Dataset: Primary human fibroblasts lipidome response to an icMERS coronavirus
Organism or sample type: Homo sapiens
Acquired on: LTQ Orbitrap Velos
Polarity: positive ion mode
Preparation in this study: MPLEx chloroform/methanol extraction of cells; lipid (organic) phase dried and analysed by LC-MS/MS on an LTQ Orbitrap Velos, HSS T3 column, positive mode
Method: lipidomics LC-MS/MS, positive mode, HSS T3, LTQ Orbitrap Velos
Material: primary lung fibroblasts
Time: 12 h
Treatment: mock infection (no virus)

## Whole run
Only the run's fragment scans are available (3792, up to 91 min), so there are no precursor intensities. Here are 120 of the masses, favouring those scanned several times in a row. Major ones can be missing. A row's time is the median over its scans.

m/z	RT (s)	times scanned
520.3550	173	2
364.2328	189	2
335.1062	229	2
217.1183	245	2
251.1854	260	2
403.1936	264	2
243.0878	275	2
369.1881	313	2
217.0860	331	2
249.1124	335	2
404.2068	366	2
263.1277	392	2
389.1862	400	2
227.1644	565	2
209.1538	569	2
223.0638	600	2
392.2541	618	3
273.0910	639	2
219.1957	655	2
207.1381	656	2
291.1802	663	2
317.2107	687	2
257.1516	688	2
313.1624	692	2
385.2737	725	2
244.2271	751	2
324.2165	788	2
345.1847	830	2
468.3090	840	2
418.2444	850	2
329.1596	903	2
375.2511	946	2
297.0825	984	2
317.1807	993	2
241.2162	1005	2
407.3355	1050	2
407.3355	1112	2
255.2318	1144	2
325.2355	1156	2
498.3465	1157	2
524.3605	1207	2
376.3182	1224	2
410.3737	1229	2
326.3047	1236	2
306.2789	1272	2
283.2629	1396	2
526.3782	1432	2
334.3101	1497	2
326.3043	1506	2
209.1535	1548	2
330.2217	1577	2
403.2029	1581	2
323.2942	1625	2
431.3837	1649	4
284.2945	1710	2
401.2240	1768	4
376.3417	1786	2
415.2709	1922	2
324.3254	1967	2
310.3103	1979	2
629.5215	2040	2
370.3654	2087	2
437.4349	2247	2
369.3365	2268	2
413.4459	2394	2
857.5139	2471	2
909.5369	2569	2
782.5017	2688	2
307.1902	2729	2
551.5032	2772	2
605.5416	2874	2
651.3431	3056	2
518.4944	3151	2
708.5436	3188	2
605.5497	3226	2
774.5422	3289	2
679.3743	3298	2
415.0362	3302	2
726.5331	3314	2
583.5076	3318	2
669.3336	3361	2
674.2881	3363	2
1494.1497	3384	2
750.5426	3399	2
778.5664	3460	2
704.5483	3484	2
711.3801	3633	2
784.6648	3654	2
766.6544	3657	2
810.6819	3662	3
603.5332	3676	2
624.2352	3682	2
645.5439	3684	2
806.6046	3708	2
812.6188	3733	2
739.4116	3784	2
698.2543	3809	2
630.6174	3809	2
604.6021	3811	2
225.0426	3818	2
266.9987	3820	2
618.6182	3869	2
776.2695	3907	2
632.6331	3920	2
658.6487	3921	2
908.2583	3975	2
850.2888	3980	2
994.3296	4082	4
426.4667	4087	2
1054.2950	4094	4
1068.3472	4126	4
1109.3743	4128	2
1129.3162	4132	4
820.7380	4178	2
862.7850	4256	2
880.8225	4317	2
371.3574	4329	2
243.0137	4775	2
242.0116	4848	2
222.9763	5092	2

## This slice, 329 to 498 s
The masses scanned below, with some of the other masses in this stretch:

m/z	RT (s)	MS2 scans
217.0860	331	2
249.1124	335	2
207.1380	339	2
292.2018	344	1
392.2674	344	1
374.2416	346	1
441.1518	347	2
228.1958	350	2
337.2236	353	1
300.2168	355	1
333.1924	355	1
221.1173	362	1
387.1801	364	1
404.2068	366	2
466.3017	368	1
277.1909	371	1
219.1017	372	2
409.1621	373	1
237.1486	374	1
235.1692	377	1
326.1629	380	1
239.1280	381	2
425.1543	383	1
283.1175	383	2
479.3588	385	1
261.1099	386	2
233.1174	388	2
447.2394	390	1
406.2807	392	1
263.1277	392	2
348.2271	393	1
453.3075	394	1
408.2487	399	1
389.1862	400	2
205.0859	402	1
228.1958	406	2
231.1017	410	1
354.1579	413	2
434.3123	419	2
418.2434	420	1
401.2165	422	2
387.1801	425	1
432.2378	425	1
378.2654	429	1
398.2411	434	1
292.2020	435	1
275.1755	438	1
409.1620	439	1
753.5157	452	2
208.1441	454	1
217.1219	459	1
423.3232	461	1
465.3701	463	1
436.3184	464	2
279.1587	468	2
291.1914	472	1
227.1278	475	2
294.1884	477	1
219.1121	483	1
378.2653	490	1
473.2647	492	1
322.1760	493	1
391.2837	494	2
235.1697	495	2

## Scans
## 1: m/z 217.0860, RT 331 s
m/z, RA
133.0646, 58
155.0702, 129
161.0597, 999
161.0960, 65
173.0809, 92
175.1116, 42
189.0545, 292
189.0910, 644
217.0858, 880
Ion formula C13H13O3+; adduct and structure open. Estimated probability 1.00.
Peaks: 217.0858 C13H13O3+ precursor; 189.0910 C12H13O2+ (loss of CO); 189.0545 C11H9O3+ (loss of C2H4); 161.0960 C11H13O+ (loss of C2O2); 161.0597 C10H9O2+ (loss of C3H4O); 133.0646 C9H9O+ (loss of C4H4O2)

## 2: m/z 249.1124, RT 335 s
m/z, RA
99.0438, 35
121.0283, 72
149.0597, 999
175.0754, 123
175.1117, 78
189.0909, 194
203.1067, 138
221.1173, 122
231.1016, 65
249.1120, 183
Ion formula C14H17O4+; adduct and structure open. Estimated probability 1.00.
Peaks: 249.1120 C14H17O4+ precursor; 231.1016 C14H15O3+ (loss of H2O); 221.1173 C13H17O3+ (loss of CO); 203.1067 C13H15O2+ (loss of CH2O2); 189.0909 C12H13O2+ (loss of C2H4O2); 175.1117 C12H15O+ (loss of C2H2O3); 175.0754 C11H11O2+ (loss of C3H6O2); 149.0597 C9H9O2+; 121.0283 C7H5O2+

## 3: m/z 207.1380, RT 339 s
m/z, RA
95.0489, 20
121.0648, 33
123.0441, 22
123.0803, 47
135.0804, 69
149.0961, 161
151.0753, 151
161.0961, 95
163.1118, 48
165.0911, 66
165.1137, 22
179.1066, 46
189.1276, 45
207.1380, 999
Ion formula C13H19O2+; adduct and structure open. Estimated probability 0.98.
Peaks: 207.1380 C13H19O2+ precursor; 189.1276 C13H17O+ (loss of H2O); 179.1066 C11H15O2+ (loss of C2H4); 165.0911 C10H13O2+ (loss of C3H6); 163.1118 C11H15O+ (loss of C2H4O); 161.0961 C11H13O+ (loss of C2H6O); 151.0753 C9H11O2+ (loss of C4H8); 149.0961 C10H13O+ (loss of C3H6O); 135.0804 C9H11O+ (loss of C4H8O); 123.0803 C8H11O+ (loss of C5H8O); 123.0441 C7H7O2+ (loss of C6H12); 121.0648 C8H9O+ (loss of C5H10O); 95.0489 C6H7O+

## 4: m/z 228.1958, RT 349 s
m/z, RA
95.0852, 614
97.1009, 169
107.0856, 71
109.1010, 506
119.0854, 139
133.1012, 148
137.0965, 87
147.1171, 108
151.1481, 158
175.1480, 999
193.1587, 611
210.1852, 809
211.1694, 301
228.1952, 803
Ion formula C13H26NO2+; adduct and structure open. Estimated probability 1.00. Likely class: Fatty Acyls.
Peaks: 228.1952 C13H26NO2+ precursor; 211.1694 C13H23O2+ (loss of NH3); 210.1852 C13H24NO+ (loss of H2O); 193.1587 C13H21O+ (loss of H2O + NH3); 175.1480 C13H19+ (loss of 2 H2O + NH3); 151.1481 C11H19+ (loss of C2H7NO2); 147.1171 C11H15+; 133.1012 C10H13+; 119.0854 C9H11+; 109.1010 C8H13+; 107.0856 C8H11+; 97.1009 C7H13+; 95.0852 C7H11+

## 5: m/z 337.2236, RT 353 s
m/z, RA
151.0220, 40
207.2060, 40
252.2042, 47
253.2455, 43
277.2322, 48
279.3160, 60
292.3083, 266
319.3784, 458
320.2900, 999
Ion formula probably C17H29N4O3+. This scan alone may not settle the call. Some main peaks are unassigned, so the spectrum may be mixed.

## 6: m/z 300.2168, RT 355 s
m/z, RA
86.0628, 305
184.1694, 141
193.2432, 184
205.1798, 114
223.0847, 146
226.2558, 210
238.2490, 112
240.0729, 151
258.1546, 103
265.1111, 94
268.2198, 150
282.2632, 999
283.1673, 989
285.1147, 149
Ion formula probably C16H30NO4+. Some main peaks are unassigned, so the spectrum may be mixed.

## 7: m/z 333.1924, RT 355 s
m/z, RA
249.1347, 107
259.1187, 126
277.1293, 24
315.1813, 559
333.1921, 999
C17H25N4O3+; most likely C17H24N4O3 as [M+H]+. No structure assigned. Estimated probability 0.99.
Peaks: 333.1921 C17H25N4O3+ precursor; 315.1813 C17H23N4O2+ (loss of H2O); 277.1293 C13H17N4O3+ (loss of C4H8); 259.1187 C13H15N4O2+ (loss of C4H10O); 249.1347 C12H17N4O2+ (loss of C5H8O)
Possible structures for C17H24N4O3 [M+H]+ (probability): 13% CN(C)c1cc2c(cc1NC(=O)C(C)(C)C)n(C)c(=O)c(=O)n2C; 7% CC(C)c1cnc2c(c1NC(=O)C(C)(C)C)c(=O)n(C)c(=O)n2C; 5% CCCc1cnc2c(c1NC(=O)C(C)(C)C)c(=O)n(C)c(=O)n2C; 75% something else

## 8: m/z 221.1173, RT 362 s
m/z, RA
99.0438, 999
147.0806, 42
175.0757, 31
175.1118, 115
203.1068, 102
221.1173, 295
C13H17O3+; most likely C13H16O3 as [M+H]+. No structure assigned. Estimated probability 0.97.
Peaks: 221.1173 C13H17O3+ precursor; 203.1068 C13H15O2+ (loss of H2O); 175.1118 C12H15O+ (loss of CH2O2); 147.0806 C10H11O+ (loss of C3H6O2); 99.0438 C5H7O2+
Possible structures for C13H16O3 [M+H]+ (probability): 10% 5-(4-ethoxyphenyl)-5-methyloxolan-2-one, CCOc1ccc(C2(C)CCC(=O)O2)cc1; 4% 1-(4-ethoxyphenyl)pentane-1,4-dione, CCOc1ccc(C(=O)CCC(C)=O)cc1; 86% something else

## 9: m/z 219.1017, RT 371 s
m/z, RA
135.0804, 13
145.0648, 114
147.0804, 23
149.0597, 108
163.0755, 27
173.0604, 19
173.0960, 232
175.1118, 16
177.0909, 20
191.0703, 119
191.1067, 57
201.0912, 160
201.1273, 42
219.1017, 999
Ion formula C13H15O3+; adduct and structure open. Estimated probability 1.00.
Peaks: 219.1017 C13H15O3+ precursor; 201.0912 C13H13O2+ (loss of H2O); 191.1067 C12H15O2+ (loss of CO); 191.0703 C11H11O3+ (loss of C2H4); 177.0909 C11H13O2+ (loss of C2H2O); 175.1118 C12H15O+ (loss of CO2); 173.0960 C12H13O+ (loss of CH2O2); 173.0604 C11H9O2+ (loss of C2H6O); 163.0755 C10H11O2+ (loss of C3H4O); 149.0597 C9H9O2+ (loss of C4H6O); 147.0804 C10H11O+ (loss of C3H4O2); 145.0648 C10H9O+ (loss of C3H6O2); 135.0804 C9H11O+ (loss of C4H4O2)

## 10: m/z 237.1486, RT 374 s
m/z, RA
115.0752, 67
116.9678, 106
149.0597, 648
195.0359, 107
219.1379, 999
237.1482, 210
Ion formula C14H21O3+; adduct and structure open. Estimated probability 1.00. Likely class: Organooxygen compounds.
Peaks: 237.1482 C14H21O3+ precursor; 219.1379 C14H19O2+ (loss of H2O); 149.0597 C9H9O2+ (loss of C5H12O); 115.0752 C6H11O2+

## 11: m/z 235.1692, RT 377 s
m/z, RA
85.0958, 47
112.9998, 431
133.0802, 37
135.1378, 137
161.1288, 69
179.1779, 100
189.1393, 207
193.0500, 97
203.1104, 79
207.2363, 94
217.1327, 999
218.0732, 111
Ion formula C15H23O2+; adduct and structure open. This scan alone may not settle the call. Some main peaks are unassigned, so the spectrum may be mixed.

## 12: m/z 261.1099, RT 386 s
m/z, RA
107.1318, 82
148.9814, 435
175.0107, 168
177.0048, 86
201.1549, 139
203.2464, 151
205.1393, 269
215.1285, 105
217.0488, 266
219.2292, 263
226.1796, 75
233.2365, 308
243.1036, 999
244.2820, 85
Ion formula probably C13H18NaO4+. This ion alone may not settle the call. Some main peaks are unassigned, so the spectrum may be mixed.

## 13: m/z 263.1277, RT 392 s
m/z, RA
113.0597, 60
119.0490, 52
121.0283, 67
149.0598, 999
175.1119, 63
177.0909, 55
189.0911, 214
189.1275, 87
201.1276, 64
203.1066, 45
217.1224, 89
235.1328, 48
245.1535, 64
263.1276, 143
Ion formula C15H19O4+; adduct and structure open. Estimated probability 1.00.
Peaks: 263.1276 C15H19O4+ precursor; 235.1328 C14H19O3+ (loss of CO); 217.1224 C14H17O2+ (loss of CH2O2); 203.1066 C13H15O2+ (loss of C2H4O2); 201.1276 C14H17O+ (loss of CH2O3); 189.1275 C13H17O+ (loss of C2H2O3); 189.0911 C12H13O2+ (loss of C3H6O2); 177.0909 C11H13O2+ (loss of C4H6O2); 175.1119 C12H15O+ (loss of C3H4O3); 149.0598 C9H9O2+; 121.0283 C7H5O2+; 119.0490 C8H7O+; 113.0597 C6H9O2+

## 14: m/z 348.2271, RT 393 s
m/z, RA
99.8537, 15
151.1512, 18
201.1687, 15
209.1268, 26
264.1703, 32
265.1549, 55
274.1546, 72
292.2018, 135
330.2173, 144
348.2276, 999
Candidate ion formulas, none certain: C19H30N3O3+, score 0.89. If right, neutral C19H29N3O3, [M+H]+. Assuming C19H30N3O3+: fragment formulas: 330.2173 C19H28N3O2+, 292.2018 C16H26N3O2+, 274.1546 C15H20N3O2+, 265.1549 C14H21N2O3+, 264.1703 C14H22N3O2+. Precursor loses H2O to 330.2173.

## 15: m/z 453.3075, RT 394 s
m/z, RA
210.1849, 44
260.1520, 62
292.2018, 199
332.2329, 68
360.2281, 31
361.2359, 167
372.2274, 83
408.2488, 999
Candidate ion formulas, none certain: C23H41N4O5+, score 0.09. Precursor loses C2H7N to 408.2488.

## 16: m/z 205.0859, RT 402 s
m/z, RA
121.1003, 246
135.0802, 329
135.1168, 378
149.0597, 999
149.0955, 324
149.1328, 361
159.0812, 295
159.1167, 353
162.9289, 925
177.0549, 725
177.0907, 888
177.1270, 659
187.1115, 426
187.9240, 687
Ion formula probably C12H13O3+. This spectrum alone may not be enough to confirm it.

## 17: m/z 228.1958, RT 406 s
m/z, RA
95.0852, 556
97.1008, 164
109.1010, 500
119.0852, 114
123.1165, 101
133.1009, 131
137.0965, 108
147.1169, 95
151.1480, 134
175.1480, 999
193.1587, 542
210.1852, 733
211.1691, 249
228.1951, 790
Ion formula C13H26NO2+; adduct and structure open. Estimated probability 1.00. Likely class: Fatty Acyls.
Peaks: 228.1951 C13H26NO2+ precursor; 211.1691 C13H23O2+ (loss of NH3); 210.1852 C13H24NO+ (loss of H2O); 193.1587 C13H21O+ (loss of H2O + NH3); 175.1480 C13H19+ (loss of 2 H2O + NH3); 151.1480 C11H19+ (loss of C2H7NO2); 147.1169 C11H15+; 133.1009 C10H13+; 123.1165 C9H15+; 119.0852 C9H11+; 109.1010 C8H13+; 97.1008 C7H13+; 95.0852 C7H11+

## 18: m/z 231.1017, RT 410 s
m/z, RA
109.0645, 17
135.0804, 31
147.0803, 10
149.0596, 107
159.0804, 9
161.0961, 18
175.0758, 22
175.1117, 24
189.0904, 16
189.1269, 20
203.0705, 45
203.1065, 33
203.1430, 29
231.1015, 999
Ion formula C14H15O3+; adduct and structure open. Estimated probability 1.00.
Peaks: 231.1015 C14H15O3+ precursor; 203.1065 C13H15O2+ (loss of CO); 203.0705 C12H11O3+ (loss of C2H4); 189.0904 C12H13O2+ (loss of C2H2O); 175.1117 C12H15O+ (loss of C2O2); 175.0758 C11H11O2+ (loss of C3H4O); 161.0961 C11H13O+ (loss of C3H2O2); 159.0804 C11H11O+ (loss of C3H4O2); 149.0596 C9H9O2+ (loss of C5H6O); 147.0803 C10H11O+ (loss of C4H4O2); 135.0804 C9H11O+ (loss of C5H4O2); 109.0645 C7H9O+

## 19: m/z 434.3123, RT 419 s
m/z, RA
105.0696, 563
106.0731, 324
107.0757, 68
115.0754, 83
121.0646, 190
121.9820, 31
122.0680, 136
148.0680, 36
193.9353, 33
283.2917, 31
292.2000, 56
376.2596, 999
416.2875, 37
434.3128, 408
By mass alone: 121.0646 C8H9O+, 115.0754 C6H11O2+, 105.0696 C8H9+.

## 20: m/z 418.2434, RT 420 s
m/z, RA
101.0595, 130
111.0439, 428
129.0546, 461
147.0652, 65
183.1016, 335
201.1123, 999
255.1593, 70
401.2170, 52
Level 3: C20H32O8 | [M+NH4]+ | (AA-BD)2 cylic or isomer | O=C1CCCCC(=O)OCCCCOC(=O)CCCCC(=O)OCCCCO1.
Peaks: 401.2170 C20H33O8+ (loss of NH3); 255.1593 C14H23O4+; 201.1123 C10H17O4+; 183.1016 C10H15O3+; 147.0652 C6H11O4+; 129.0546 C6H9O3+; 111.0439 C6H7O2+; 101.0595 C5H9O2+

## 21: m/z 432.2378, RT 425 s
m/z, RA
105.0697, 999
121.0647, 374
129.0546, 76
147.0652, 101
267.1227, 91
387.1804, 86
Ion formula probably C24H34NO6+. Estimated probability 0.85.
Peaks: 387.1804 C22H27O6+ (loss of C2H7N); 267.1227 C14H19O5+; 147.0652 C6H11O4+; 129.0546 C6H9O3+; 121.0647 C8H9O+; 105.0697 C8H9+

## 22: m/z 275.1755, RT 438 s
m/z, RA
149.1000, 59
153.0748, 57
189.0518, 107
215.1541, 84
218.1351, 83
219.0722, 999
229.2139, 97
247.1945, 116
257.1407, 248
Ion formula probably C16H23N2O2+. This scan alone may not settle the call. Some main peaks are unassigned, so the spectrum may be mixed.

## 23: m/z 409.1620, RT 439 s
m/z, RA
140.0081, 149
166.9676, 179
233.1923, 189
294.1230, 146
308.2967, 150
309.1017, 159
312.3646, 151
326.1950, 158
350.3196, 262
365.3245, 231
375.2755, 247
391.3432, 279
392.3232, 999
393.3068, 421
Ion formula probably C22H26NaO6+. Some main peaks are unassigned, so the spectrum may be mixed.

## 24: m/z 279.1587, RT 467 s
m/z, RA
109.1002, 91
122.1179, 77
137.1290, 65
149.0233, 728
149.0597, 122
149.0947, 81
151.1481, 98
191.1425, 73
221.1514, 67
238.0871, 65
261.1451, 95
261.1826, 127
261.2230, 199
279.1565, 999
C16H23O4+; most likely C16H22O4 as [M+H]+. No structure assigned. Estimated probability 0.88. Likely class: Benzene and substituted derivatives.
Peaks: 279.1565 C16H23O4+ precursor; 191.1425 C13H19O+ (loss of C3H4O3); 151.1481 C11H19+; 149.0597 C9H9O2+; 149.0233 C8H5O3+; 109.1002 C8H13+
Possible structures for C16H22O4 [M+H]+ (probability): 19% Dibutyl phthalate, CCCCOC(=O)c1ccccc1C(=O)OCCCC; 4% Diisobutyl phthalate, CC(C)COC(=O)c1ccccc1C(=O)OCC(C)C; 3% Octyl hydrogen phthalate, CCCCCCCCOC(=O)c1ccccc1C(=O)O; 74% something else

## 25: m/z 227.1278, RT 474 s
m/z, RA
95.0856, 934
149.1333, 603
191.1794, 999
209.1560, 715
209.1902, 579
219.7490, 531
Ion formula probably C12H19O4+. This scan alone may not settle the call.

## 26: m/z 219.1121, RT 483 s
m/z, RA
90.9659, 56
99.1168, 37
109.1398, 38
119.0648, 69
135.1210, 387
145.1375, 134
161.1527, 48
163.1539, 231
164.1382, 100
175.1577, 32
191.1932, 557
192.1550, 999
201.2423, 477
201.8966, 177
Ion formula probably C12H15N2O2+. This scan alone may not settle the call. Some main peaks are unassigned, so the spectrum may be mixed.

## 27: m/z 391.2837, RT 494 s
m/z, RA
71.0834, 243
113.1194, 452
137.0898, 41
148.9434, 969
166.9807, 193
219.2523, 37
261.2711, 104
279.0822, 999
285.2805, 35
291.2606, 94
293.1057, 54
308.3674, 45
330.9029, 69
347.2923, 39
Ion formula probably C24H39O4+. Some main peaks are unassigned, so the spectrum may be mixed.

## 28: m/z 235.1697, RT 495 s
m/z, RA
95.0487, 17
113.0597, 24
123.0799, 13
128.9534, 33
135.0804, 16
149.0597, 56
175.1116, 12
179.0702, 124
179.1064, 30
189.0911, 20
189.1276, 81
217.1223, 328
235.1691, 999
C15H23O2+; most likely C15H22O2 as [M+H]+. No structure assigned.

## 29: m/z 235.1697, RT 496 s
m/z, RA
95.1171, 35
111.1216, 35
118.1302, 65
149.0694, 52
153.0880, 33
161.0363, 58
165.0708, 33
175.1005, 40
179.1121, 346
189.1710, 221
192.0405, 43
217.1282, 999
Ion formula C15H23O2+; adduct and structure open. This scan alone may not settle the call. Some main peaks are unassigned, so the spectrum may be mixed.

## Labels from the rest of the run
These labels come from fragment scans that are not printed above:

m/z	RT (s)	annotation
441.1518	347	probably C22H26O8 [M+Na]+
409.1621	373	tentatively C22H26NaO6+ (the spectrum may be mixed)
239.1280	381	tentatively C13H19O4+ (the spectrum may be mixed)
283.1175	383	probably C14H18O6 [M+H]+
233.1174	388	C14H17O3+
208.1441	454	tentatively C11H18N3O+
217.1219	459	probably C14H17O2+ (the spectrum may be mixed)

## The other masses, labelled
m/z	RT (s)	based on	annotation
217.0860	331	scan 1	C13H13O3+
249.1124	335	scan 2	C14H17O4+
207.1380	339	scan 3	C13H19O2+
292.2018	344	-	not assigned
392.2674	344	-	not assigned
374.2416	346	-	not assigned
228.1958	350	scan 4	C13H26NO2+
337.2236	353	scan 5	tentatively C17H29N4O3+ (the spectrum may be mixed)
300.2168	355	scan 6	tentatively C16H30NO4+ (the spectrum may be mixed)
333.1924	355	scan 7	probably C17H24N4O3 [M+H]+
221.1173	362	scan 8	probably C13H16O3 [M+H]+
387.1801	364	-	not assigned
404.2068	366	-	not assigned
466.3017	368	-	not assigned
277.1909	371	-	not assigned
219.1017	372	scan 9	C13H15O3+
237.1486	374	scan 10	C14H21O3+
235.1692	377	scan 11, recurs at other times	probably C15H23O2+ (the spectrum may be mixed) (perhaps background, or a peak's tail)
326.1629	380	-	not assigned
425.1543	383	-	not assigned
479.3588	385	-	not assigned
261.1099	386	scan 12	tentatively C13H18NaO4+ (the spectrum may be mixed)
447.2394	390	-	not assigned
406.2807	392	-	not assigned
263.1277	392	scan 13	C15H19O4+
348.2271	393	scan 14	not assigned
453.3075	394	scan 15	not assigned
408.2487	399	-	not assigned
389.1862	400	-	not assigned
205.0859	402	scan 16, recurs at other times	tentatively C12H13O3+ (perhaps background, or a peak's tail)
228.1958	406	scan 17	C13H26NO2+
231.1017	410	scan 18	C14H15O3+
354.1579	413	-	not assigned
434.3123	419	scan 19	not assigned
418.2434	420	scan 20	tentatively (AA-BD)2 cylic or an isomer, C20H32O8 [M+NH4]+, usually a lab contaminant
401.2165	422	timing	probably [M+H]+ of the molecule that gives 418.2434 (tentatively (AA-BD)2 cylic or an isomer), usually a lab contaminant
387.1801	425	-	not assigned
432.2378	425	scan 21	tentatively C24H34NO6+
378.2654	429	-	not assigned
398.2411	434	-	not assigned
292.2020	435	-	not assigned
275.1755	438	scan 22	tentatively C16H23N2O2+ (the spectrum may be mixed)
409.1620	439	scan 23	tentatively C22H26NaO6+ (the spectrum may be mixed)
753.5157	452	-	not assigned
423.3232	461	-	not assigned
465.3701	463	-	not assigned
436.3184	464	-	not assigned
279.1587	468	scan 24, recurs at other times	probably C16H22O4 [M+H]+ (perhaps background, or a peak's tail)
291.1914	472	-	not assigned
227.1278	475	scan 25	tentatively C12H19O4+
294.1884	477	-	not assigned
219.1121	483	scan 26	tentatively C12H15N2O2+ (the spectrum may be mixed)
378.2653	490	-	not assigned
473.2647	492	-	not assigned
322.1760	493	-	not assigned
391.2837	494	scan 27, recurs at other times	tentatively C24H39O4+ (the spectrum may be mixed) (perhaps background, or a peak's tail)
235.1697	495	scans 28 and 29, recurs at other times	probably C15H22O2 [M+H]+ (perhaps background, or a peak's tail)

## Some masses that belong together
- At 420 s, 2 masses probably come from one molecule, tentatively (AA-BD)2 cylic or an isomer (C20H32O8), usually a lab contaminant: 418.2434 [M+NH4]+ and 401.2165 [M+H]+.